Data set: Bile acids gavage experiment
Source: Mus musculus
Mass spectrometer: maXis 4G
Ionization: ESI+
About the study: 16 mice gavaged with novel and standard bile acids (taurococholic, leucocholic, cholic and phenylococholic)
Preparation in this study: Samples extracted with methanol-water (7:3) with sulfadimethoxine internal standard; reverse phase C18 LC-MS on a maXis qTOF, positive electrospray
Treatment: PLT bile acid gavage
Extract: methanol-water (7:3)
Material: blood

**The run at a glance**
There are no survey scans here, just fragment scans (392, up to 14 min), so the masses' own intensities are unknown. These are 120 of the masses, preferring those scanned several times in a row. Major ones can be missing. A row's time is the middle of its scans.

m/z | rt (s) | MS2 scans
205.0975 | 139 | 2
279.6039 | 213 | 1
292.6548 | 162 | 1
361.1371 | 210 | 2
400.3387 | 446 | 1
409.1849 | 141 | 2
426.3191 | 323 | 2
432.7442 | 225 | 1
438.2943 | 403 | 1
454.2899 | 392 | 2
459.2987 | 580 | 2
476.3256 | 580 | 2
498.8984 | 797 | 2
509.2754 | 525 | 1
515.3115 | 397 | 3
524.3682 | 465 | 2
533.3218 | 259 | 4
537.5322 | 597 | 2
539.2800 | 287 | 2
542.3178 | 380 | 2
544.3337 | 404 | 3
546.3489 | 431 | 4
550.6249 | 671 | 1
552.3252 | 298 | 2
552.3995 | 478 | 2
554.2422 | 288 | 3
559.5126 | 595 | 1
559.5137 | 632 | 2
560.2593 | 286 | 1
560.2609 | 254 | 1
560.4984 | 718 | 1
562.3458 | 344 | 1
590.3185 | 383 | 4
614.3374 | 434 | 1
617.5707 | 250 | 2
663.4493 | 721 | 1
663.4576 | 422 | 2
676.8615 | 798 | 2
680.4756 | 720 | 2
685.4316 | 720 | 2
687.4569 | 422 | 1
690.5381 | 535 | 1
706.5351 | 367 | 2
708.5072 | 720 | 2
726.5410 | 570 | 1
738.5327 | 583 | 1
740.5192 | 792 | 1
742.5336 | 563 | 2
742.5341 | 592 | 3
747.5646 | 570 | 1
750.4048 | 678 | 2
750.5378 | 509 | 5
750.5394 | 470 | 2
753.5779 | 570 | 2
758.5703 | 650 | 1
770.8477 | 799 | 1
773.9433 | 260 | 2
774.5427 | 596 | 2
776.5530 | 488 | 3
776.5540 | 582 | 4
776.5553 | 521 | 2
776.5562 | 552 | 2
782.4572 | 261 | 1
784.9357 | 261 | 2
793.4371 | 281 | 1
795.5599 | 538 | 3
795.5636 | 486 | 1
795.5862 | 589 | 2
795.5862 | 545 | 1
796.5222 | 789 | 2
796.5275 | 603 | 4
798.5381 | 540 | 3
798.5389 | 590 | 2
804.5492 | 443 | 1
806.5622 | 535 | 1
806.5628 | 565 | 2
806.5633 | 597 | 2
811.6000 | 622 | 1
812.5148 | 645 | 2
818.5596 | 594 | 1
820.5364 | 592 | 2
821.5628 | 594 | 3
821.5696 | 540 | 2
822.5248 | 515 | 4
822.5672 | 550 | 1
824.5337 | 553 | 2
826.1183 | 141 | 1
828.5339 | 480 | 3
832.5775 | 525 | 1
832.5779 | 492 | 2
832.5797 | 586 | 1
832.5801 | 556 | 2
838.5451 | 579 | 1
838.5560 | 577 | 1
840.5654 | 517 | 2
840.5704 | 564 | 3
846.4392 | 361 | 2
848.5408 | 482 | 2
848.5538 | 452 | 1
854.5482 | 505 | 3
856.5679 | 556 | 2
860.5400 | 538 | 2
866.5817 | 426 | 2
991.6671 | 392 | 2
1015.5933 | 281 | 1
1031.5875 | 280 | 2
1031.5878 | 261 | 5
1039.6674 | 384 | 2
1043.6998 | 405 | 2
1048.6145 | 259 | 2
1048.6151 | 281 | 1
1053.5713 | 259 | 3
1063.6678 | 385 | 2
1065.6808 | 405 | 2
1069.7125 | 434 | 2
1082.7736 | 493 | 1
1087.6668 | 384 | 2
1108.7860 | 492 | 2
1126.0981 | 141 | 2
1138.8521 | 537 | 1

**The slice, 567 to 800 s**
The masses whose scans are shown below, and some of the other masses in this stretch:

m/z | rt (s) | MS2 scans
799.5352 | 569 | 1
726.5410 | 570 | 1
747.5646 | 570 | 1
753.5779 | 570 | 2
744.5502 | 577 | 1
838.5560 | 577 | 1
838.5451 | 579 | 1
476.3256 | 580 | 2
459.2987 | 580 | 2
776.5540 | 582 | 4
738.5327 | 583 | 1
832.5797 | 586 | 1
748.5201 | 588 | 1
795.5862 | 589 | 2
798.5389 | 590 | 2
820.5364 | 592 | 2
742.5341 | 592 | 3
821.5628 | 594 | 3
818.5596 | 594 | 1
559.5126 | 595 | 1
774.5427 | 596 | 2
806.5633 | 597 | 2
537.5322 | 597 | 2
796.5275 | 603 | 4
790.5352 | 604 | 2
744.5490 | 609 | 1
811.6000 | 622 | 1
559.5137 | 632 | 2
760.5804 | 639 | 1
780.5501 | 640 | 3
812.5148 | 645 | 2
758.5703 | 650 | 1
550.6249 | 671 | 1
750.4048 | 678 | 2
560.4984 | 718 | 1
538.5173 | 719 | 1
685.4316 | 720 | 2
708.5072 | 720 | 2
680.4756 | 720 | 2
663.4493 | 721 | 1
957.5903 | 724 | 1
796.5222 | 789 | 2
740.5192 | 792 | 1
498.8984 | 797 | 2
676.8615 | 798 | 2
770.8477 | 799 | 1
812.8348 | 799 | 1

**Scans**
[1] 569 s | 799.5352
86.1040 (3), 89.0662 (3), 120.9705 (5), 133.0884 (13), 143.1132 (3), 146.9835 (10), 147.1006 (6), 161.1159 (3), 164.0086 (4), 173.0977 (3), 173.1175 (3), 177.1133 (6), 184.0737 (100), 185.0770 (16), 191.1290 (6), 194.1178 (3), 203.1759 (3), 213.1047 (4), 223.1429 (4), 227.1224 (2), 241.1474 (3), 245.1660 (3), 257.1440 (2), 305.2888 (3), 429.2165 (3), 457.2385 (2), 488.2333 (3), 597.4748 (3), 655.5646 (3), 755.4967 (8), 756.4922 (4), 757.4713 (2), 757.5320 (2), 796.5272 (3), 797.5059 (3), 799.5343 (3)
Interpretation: Tentative composition C45H78NNaO7P+. The selected precursor is its M+1 isotope peak.

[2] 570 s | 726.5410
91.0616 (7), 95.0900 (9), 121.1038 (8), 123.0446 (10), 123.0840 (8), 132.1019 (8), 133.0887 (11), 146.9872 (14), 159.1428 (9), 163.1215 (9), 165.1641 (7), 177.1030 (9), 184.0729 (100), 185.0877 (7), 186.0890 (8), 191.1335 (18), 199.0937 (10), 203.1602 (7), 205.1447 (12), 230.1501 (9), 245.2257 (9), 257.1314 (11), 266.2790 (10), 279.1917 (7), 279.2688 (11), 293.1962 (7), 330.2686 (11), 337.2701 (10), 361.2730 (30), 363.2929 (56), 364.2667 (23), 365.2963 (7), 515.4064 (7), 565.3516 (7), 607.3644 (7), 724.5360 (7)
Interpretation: Tentative composition C41H77NO7P+. Class: Glycerophospholipids.
Peak assignments:
  123.0446 C7H7O2+
  132.1019 C6H14NO2+
  165.1641 C12H21+
  186.0890 C5H17NO4P+
  205.1447 C10H21O4+
  245.2257 C18H29+
  279.2688 C19H35O+
  361.2730 C23H37O3+
  364.2667 C25H34NO+
  515.4064 C33H55O4+

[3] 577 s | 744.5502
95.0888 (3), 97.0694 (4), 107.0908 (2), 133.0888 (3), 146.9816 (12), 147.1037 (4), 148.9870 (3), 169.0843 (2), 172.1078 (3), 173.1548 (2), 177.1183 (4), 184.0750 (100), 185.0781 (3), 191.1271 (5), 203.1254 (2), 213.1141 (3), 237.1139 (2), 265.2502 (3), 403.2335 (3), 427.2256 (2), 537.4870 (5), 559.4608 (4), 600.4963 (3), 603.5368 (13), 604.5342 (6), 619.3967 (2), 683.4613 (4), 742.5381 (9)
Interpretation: The ion is C41H79NO8P+. Class: Glycerophospholipids.
Peak assignments:
  191.1271 C9H19O4+
  537.4870 C34H65O4+
  603.5368 C39H71O4+
  604.5342 C38H70NO4+

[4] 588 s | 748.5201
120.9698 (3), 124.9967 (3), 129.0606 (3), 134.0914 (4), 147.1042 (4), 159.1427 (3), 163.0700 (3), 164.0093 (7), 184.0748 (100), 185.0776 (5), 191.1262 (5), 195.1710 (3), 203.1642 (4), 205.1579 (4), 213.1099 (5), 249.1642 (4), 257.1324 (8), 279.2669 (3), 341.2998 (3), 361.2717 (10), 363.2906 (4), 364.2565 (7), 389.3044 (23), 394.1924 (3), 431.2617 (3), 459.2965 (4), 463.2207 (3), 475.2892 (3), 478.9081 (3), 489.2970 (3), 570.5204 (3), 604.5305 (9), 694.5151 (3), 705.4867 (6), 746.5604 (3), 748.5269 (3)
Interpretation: Tentative composition C43H75NO7P+. Class: Glycerophospholipids.
Peak assignments:
  203.1642 C11H23O3+
  249.1642 C19H21+
  361.2717 C23H37O3+
  389.3044 C25H41O3+
  604.5305 C38H70NO4+
  705.4867 C41H70O7P+ (C2H5N lost)
  748.5269 C43H75NO7P+ precursor

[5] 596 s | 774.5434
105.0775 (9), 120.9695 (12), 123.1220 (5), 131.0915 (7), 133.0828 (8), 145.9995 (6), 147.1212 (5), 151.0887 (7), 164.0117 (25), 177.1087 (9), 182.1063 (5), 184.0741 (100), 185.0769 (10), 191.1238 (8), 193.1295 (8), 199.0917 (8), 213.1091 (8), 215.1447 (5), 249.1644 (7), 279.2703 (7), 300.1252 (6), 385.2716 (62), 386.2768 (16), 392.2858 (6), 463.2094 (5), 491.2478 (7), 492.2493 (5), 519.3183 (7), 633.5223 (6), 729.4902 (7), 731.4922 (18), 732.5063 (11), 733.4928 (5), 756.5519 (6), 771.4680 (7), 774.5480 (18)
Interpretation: Tentative composition C45H77NO7P+. A better scan would help confirm this.
Peak assignments:
  120.9695 C2H2O4P+
  145.9995 C4H5NO3P+
  164.0117 C4H7NO4P+
  215.1447 C15H19O+
  249.1644 C19H21+
  279.2703 C19H35O+
  300.1252 C17H18NO4+
  492.2493 C26H39NO6P+
  729.4902 C43H70O7P+ (C2H7N lost)
  731.4922 C42H70NO7P+•
  732.5063 C43H73O7P+•
  774.5480 C45H77NO7P+ precursor

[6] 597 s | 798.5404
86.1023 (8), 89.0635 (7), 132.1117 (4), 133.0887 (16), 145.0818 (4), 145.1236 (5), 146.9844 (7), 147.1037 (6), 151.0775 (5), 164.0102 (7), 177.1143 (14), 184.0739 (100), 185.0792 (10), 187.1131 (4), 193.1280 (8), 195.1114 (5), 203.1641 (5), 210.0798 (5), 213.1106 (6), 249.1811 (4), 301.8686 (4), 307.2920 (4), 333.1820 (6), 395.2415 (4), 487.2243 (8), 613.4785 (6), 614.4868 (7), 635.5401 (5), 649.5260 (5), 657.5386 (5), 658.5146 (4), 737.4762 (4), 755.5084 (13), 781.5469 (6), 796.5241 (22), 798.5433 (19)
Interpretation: Tentative composition C40H81NO12P+. The call may need more than this one scan.
Peak assignments:
  133.0887 C9H11N+•
  145.1236 C8H17O2+
  146.9844 C4H4O4P+
  164.0102 C4H7NO4P+
  177.1143 C11H15NO+•
  187.1131 C13H15O+
  203.1641 C11H23O3+
  333.1820 C16H30O5P+
  395.2415 C22H35O6+
  613.4785 C32H70O8P+
  635.5401 C36H76O6P+
  649.5260 C36H73O9+
  658.5146 C37H73NO6P+
  755.5084 C38H76O12P+ (C2H5N lost)
  798.5433 C40H81NO12P+ precursor

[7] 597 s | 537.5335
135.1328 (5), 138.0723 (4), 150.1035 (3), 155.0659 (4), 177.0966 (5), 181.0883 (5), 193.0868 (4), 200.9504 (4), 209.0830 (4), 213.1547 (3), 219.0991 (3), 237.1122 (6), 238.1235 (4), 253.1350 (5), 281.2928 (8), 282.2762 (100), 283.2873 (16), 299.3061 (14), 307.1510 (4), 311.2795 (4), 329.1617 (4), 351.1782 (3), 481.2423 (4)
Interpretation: Tentative composition C34H69N2O2+. Much of the strong signal is not assigned to this ion.

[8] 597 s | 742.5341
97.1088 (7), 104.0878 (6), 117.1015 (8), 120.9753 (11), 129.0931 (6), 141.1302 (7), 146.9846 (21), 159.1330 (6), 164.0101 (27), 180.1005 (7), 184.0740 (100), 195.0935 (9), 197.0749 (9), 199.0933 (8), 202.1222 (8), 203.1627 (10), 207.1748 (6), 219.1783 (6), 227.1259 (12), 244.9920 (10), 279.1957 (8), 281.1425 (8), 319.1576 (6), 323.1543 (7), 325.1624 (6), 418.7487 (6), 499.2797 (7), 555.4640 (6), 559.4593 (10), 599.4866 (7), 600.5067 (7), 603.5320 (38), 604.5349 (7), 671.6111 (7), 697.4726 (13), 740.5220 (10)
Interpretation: Ion C41H77NO8P+, likely [M+H]+ of C41H76NO8P; structure open. Class: Glycerophospholipids.
Peak assignments:
  146.9846 C4H4O4P+
  164.0101 C4H7NO4P+
  202.1222 C13H16NO+
  207.1748 C14H23O+
  279.1957 C17H27O3+
  499.2797 C26H44O7P+

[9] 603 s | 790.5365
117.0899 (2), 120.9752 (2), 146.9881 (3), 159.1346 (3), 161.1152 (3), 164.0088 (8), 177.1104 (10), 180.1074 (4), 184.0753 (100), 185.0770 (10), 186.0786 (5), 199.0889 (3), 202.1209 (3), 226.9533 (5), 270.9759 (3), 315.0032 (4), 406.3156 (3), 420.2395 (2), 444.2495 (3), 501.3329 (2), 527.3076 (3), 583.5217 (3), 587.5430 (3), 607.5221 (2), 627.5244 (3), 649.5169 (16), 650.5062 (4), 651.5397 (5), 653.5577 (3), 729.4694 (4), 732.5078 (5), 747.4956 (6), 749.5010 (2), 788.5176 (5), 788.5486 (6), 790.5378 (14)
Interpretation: Tentative composition C43H78NNaO8P+. This ion alone may not settle the call.
Peak assignments:
  164.0088 C2H8NNaO4P+
  649.5169 C41H70NaO4+
  747.4956 C41H73NaO8P+ (C2H5N lost)
  790.5378 C43H78NNaO8P+ precursor

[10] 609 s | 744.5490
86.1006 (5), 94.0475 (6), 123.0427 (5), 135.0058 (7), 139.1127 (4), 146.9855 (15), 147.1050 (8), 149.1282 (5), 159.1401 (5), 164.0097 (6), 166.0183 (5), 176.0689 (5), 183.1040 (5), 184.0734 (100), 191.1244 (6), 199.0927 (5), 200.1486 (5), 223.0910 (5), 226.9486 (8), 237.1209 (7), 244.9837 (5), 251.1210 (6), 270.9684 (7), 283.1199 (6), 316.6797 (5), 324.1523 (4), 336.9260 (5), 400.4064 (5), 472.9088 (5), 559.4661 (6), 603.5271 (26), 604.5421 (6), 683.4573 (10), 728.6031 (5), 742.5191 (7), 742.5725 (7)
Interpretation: Tentative composition C41H79NO8P+. Class: Glycerophospholipids.
Peak assignments:
  139.1127 C9H15O+
  146.9855 C4H4O4P+
  164.0097 C4H7NO4P+
  244.9837 C8H6O7P+
  604.5421 C35H75NO4P+

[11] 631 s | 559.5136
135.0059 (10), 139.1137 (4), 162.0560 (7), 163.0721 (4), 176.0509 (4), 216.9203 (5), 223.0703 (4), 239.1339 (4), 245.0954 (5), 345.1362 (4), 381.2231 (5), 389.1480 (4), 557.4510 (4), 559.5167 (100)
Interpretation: Tentative composition C34H68N2NaO2+. This ion alone may not settle the call.

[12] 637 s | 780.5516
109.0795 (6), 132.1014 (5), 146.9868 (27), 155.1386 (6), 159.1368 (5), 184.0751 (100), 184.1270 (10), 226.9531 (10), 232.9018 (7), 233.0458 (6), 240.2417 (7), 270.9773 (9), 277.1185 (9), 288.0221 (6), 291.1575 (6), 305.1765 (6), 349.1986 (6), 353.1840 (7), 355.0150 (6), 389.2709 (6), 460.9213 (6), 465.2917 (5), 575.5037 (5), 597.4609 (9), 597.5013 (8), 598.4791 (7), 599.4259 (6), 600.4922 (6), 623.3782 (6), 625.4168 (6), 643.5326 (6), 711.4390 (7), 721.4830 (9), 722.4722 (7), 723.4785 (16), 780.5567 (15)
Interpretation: Ion C44H79NO8P+, likely [M+H]+ of C44H78NO8P; structure open. Class: Glycerophospholipids.
Peak assignments:
  132.1014 C6H14NO2+
  233.0458 C12H9O5+
  277.1185 C12H22O5P+
  291.1575 C17H23O4+
  305.1765 C18H25O4+
  389.2709 C24H37O4+
  575.5037 C37H67O4+
  643.5326 C41H71O5+
  721.4830 C41H70O8P+ (C3H9N lost)
  722.4722 C40H69NO8P+ (C4H10 lost)
  780.5567 C44H79NO8P+ precursor

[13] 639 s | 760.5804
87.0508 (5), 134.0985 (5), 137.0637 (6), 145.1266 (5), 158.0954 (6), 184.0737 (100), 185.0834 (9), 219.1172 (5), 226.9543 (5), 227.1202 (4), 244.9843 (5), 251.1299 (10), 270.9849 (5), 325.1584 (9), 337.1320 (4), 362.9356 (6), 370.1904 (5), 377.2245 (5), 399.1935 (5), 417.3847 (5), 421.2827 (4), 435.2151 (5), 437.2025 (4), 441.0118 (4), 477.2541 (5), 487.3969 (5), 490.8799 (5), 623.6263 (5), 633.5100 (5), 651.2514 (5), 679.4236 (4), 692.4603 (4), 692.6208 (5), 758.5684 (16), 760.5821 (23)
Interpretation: phosphatidylcholine; PC 34:1; C42H82NO8P; [M+H]+. Only the total of carbons and double bonds is known.
Peak assignments:
  219.1172 C17H15+
  251.1299 C14H19O4+
  435.2151 C20H36O8P+
  760.5821 C42H83NO8P+ precursor

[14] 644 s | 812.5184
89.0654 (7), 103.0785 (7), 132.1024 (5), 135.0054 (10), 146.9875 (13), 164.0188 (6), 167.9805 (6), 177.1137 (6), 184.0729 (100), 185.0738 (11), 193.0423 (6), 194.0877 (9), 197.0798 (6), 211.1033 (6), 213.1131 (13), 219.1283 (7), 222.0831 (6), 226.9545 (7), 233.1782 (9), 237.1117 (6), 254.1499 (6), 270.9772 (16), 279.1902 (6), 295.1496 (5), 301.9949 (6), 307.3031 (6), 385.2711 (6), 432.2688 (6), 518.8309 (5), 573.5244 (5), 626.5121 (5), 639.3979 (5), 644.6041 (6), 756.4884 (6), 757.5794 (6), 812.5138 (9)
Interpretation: Tentative composition C47H75NO8P+. Class: Glycerophospholipids.
Peak assignments:
  132.1024 C6H14NO2+
  197.0798 C10H13O4+
  213.1131 C11H17O4+
  237.1117 C13H17O4+
  295.1496 C23H19+
  385.2711 C18H42O6P+
  573.5244 C38H69O3+

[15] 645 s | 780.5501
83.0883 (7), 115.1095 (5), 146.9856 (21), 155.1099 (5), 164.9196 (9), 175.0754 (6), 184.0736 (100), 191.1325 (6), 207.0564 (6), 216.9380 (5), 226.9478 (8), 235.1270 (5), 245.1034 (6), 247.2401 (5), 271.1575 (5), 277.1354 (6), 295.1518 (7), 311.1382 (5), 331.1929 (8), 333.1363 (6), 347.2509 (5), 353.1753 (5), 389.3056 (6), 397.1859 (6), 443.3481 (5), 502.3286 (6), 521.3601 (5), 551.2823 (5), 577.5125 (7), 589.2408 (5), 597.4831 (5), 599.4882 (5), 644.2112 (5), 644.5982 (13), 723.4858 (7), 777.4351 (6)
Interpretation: Ion C44H79NO8P+, likely [M+H]+ of C44H78NO8P; structure open. Class: Glycerophospholipids.
Peak assignments:
  146.9856 C4H4O4P+
  175.0754 C11H11O2+
  331.1929 C20H27O4+
  389.3056 C25H41O3+
  502.3286 C26H49NO6P+
  521.3601 C27H54O7P+
  644.5982 C42H78NO3+

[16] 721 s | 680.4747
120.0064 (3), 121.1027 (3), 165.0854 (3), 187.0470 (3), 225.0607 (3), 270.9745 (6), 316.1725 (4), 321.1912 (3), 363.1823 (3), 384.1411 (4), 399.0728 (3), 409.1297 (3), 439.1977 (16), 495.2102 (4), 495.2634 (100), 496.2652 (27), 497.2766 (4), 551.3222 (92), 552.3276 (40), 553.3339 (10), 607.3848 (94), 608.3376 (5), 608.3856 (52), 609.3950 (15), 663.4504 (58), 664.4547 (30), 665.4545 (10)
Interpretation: Tentative composition C42H67NO4P+. Class: Organic phosphoric acids and derivatives.
Peak assignments:
  495.2634 C30H40O4P+
  608.3856 C37H55NO4P+ (C5H12 lost)
  609.3950 C37H56NO4P+•
  663.4504 C42H64O4P+ (NH3 lost)
  664.4547 C41H63NO4P+ (CH4 lost)

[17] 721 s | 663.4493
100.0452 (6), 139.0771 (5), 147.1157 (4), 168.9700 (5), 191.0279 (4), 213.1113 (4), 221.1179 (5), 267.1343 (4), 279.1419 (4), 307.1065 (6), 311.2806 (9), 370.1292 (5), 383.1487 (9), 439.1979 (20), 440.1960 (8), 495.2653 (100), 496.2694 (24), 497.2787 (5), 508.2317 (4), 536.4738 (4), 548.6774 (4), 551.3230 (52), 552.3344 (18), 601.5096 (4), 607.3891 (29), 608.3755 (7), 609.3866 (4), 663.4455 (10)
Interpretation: Likely Tris(2,4-di-tert-butylphenyl)phosphate, CC(C)(C)c1ccc(OP(=O)(Oc2ccc(C(C)(C)C)cc2C(C)(C)C)Oc2ccc(C(C)(C)C)cc2C(C)(C)C)c(C(C)(C)C)c1 (C42H63O4P, [M+H]+). Class: Organic phosphoric acids and derivatives.
Peak assignments:
  495.2653 C30H40O4P+
  497.2787 C30H42O4P+
  552.3344 C34H49O4P+•
  607.3891 C38H56O4P+ (C4H8 lost)
Structure candidates for C42H63O4P [M+H]+, most likely first:
  Tris(2,4-di-tert-butylphenyl)phosphate, CC(C)(C)c1ccc(OP(=O)(Oc2ccc(C(C)(C)C)cc2C(C)(C)C)Oc2ccc(C(C)(C)C)cc2C(C)(C)C)c(C(C)(C)C)c1 (0.80)
  none of these (0.20)

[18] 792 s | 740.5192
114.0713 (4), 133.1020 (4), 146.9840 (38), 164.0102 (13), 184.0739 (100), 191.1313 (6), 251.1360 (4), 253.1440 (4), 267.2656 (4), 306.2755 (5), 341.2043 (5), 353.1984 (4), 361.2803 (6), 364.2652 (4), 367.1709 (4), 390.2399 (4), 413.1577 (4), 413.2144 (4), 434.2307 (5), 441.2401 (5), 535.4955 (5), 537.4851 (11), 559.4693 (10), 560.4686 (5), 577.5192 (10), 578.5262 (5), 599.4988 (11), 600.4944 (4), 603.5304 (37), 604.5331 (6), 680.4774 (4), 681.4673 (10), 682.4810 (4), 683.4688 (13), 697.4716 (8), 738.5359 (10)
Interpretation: The ion is C41H75NO8P+. Class: Glycerophospholipids.
Peak assignments:
  146.9840 C4H4O4P+
  164.0102 C4H7NO4P+
  253.1440 C14H21O4+
  434.2307 C20H37NO7P+
  441.2401 C23H38O6P+
  537.4851 C34H65O4+
  559.4693 C36H63O4+
  560.4686 C35H62NO4+
  577.5192 C37H69O4+
  682.4810 C38H69NO7P+ (C3H6O lost)
  683.4688 C38H68O8P+ (C3H7N lost)

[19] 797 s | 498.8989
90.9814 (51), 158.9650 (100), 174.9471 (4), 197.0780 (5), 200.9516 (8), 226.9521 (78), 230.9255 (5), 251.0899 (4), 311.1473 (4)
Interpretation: Likely salt cluster ion.

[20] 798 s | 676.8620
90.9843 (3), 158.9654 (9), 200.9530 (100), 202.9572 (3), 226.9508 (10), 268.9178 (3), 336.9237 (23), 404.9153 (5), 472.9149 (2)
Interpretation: Likely inorganic or metal-containing ion.

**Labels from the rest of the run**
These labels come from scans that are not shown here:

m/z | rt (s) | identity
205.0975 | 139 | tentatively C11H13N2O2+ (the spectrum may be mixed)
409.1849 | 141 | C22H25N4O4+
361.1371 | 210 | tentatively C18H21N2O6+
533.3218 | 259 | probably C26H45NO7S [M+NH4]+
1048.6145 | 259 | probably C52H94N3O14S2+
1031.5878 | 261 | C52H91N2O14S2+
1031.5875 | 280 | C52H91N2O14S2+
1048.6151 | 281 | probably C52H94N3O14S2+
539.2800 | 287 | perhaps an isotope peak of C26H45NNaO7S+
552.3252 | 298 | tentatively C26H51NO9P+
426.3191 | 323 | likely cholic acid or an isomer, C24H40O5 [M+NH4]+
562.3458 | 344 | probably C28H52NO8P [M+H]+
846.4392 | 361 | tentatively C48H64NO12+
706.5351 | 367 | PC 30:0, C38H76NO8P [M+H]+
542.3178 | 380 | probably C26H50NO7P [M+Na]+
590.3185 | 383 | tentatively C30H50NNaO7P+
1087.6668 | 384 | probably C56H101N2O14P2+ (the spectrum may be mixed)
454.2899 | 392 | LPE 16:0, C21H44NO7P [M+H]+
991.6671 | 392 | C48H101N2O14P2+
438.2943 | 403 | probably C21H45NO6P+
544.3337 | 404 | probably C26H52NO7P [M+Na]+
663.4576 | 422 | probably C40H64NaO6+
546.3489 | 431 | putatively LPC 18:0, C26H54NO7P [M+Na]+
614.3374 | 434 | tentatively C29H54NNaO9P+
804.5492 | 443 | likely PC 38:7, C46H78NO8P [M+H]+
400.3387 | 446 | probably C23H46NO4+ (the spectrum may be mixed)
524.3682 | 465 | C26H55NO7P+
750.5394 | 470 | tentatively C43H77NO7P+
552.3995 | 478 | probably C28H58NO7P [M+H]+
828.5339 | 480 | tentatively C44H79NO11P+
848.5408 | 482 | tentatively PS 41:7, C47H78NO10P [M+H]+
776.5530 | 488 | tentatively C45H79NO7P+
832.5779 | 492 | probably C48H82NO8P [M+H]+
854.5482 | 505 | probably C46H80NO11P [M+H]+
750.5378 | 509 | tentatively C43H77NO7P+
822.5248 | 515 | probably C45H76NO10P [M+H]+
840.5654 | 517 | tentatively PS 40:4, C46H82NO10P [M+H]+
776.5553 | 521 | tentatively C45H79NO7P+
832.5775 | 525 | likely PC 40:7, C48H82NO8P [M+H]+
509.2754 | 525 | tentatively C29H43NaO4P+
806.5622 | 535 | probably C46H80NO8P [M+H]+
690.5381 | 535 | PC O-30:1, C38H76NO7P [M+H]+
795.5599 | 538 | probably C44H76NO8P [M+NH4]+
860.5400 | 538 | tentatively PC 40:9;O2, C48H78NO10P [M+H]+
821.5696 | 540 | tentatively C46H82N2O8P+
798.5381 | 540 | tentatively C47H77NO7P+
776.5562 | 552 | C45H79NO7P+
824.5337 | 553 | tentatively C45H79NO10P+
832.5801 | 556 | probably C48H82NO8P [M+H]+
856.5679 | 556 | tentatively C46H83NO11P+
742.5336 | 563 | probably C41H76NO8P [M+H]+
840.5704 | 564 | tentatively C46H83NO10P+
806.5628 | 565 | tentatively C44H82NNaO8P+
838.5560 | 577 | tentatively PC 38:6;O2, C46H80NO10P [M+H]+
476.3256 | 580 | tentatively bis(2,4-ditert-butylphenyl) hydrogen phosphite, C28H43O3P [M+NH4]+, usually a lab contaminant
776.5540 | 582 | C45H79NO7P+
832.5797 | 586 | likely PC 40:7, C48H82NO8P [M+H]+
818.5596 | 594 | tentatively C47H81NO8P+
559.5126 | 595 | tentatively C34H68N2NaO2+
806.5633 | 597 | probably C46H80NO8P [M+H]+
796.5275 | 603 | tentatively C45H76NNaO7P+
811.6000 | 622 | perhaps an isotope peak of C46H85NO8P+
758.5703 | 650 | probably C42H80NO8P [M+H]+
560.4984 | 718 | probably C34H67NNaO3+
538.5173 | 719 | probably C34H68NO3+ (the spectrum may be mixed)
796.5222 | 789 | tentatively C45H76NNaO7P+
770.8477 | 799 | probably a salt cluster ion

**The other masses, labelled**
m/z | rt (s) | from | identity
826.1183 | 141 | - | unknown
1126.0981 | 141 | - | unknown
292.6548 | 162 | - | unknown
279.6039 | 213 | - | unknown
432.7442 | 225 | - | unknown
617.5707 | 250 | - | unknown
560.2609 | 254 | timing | probably [M+2Na-H]+ of the molecule that gives 533.3218 (C26H45NO7S)
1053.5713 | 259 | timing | probably [2M+Na]+ of the molecule that gives 533.3218 (C26H45NO7S)
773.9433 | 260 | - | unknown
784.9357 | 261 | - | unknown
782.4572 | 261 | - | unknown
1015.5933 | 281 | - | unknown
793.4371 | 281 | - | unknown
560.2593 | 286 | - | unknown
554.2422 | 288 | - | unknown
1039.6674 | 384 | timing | probably [2M+H]+ of the molecule that gives 542.3178 (C26H50NO7P)
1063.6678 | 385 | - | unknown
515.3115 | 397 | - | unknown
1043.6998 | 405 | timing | probably [2M+H]+ of the molecule that gives 544.3337 (C26H52NO7P)
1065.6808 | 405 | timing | probably [2M+Na]+ of the molecule that gives 544.3337 (C26H52NO7P)
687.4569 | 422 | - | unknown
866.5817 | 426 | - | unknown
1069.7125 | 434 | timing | probably [2M+Na]+ of the molecule that gives 546.3489 (putatively LPC 18:0)
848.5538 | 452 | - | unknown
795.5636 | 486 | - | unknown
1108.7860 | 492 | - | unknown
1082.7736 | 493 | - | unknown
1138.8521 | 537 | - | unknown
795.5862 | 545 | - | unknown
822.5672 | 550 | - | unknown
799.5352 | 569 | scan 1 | perhaps an isotope peak of C45H78NNaO7P+
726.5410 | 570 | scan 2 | tentatively C41H77NO7P+
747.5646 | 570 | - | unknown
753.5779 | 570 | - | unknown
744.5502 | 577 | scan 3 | C41H79NO8P+
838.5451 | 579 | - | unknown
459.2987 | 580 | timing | probably [M+H]+ of the molecule that gives 476.3256 (C28H43O3P), usually a lab contaminant
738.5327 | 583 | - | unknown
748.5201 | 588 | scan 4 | tentatively C43H75NO7P+
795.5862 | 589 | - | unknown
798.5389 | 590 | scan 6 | tentatively C40H81NO12P+
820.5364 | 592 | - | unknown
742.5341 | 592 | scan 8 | probably C41H76NO8P [M+H]+
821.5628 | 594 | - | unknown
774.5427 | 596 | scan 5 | tentatively C45H77NO7P+
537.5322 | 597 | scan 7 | tentatively C34H69N2O2+ (the spectrum may be mixed)
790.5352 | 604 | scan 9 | tentatively C43H78NNaO8P+
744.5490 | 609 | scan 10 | tentatively C41H79NO8P+
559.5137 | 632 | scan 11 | tentatively C34H68N2NaO2+
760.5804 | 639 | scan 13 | PC 34:1, C42H82NO8P [M+H]+
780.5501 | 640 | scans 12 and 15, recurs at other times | probably C44H78NO8P [M+H]+ (perhaps background, or a peak's tail)
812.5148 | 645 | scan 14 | tentatively C47H75NO8P+
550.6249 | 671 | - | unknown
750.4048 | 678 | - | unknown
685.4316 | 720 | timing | probably [M+Na]+ of the molecule that gives 663.4493 (likely Tris(2,4-di-tert-butylphenyl)phosphate), usually a lab contaminant
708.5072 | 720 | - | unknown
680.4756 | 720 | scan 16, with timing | probably [M+NH4]+ of the molecule that gives 663.4493 (likely Tris(2,4-di-tert-butylphenyl)phosphate), usually a lab contaminant
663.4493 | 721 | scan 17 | likely Tris(2,4-di-tert-butylphenyl)phosphate, C42H63O4P [M+H]+, usually a lab contaminant
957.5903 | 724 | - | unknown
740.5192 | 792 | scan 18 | C41H75NO8P+
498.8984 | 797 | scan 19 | probably a salt cluster ion
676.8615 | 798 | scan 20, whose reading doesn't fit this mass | unknown
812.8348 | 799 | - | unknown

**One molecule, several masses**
- At 259 s, 3 masses probably come from one molecule, C26H45NO7S: 533.3218 [M+NH4]+, 560.2609 [M+2Na-H]+ and 1053.5713 [2M+Na]+.
- At 380 s, 2 masses probably come from one molecule, C26H50NO7P: 542.3178 [M+Na]+ and 1039.6674 [2M+H]+.
- At 404 s, 3 masses probably come from one molecule, C26H52NO7P: 544.3337 [M+Na]+, 1043.6998 [2M+H]+ and 1065.6808 [2M+Na]+.
- At 431 s, 2 masses probably come from one molecule, putatively LPC 18:0 (C26H54NO7P): 546.3489 [M+Na]+ and 1069.7125 [2M+Na]+.
- At 580 s, 2 masses probably come from one molecule, tentatively bis(2,4-ditert-butylphenyl) hydrogen phosphite (C28H43O3P), usually a lab contaminant: 476.3256 [M+NH4]+ and 459.2987 [M+H]+.
- At 721 s, 3 masses probably come from one molecule, likely Tris(2,4-di-tert-butylphenyl)phosphate (C42H63O4P), usually a lab contaminant: 663.4493 [M+H]+, 685.4316 [M+Na]+ and 680.4756 [M+NH4]+.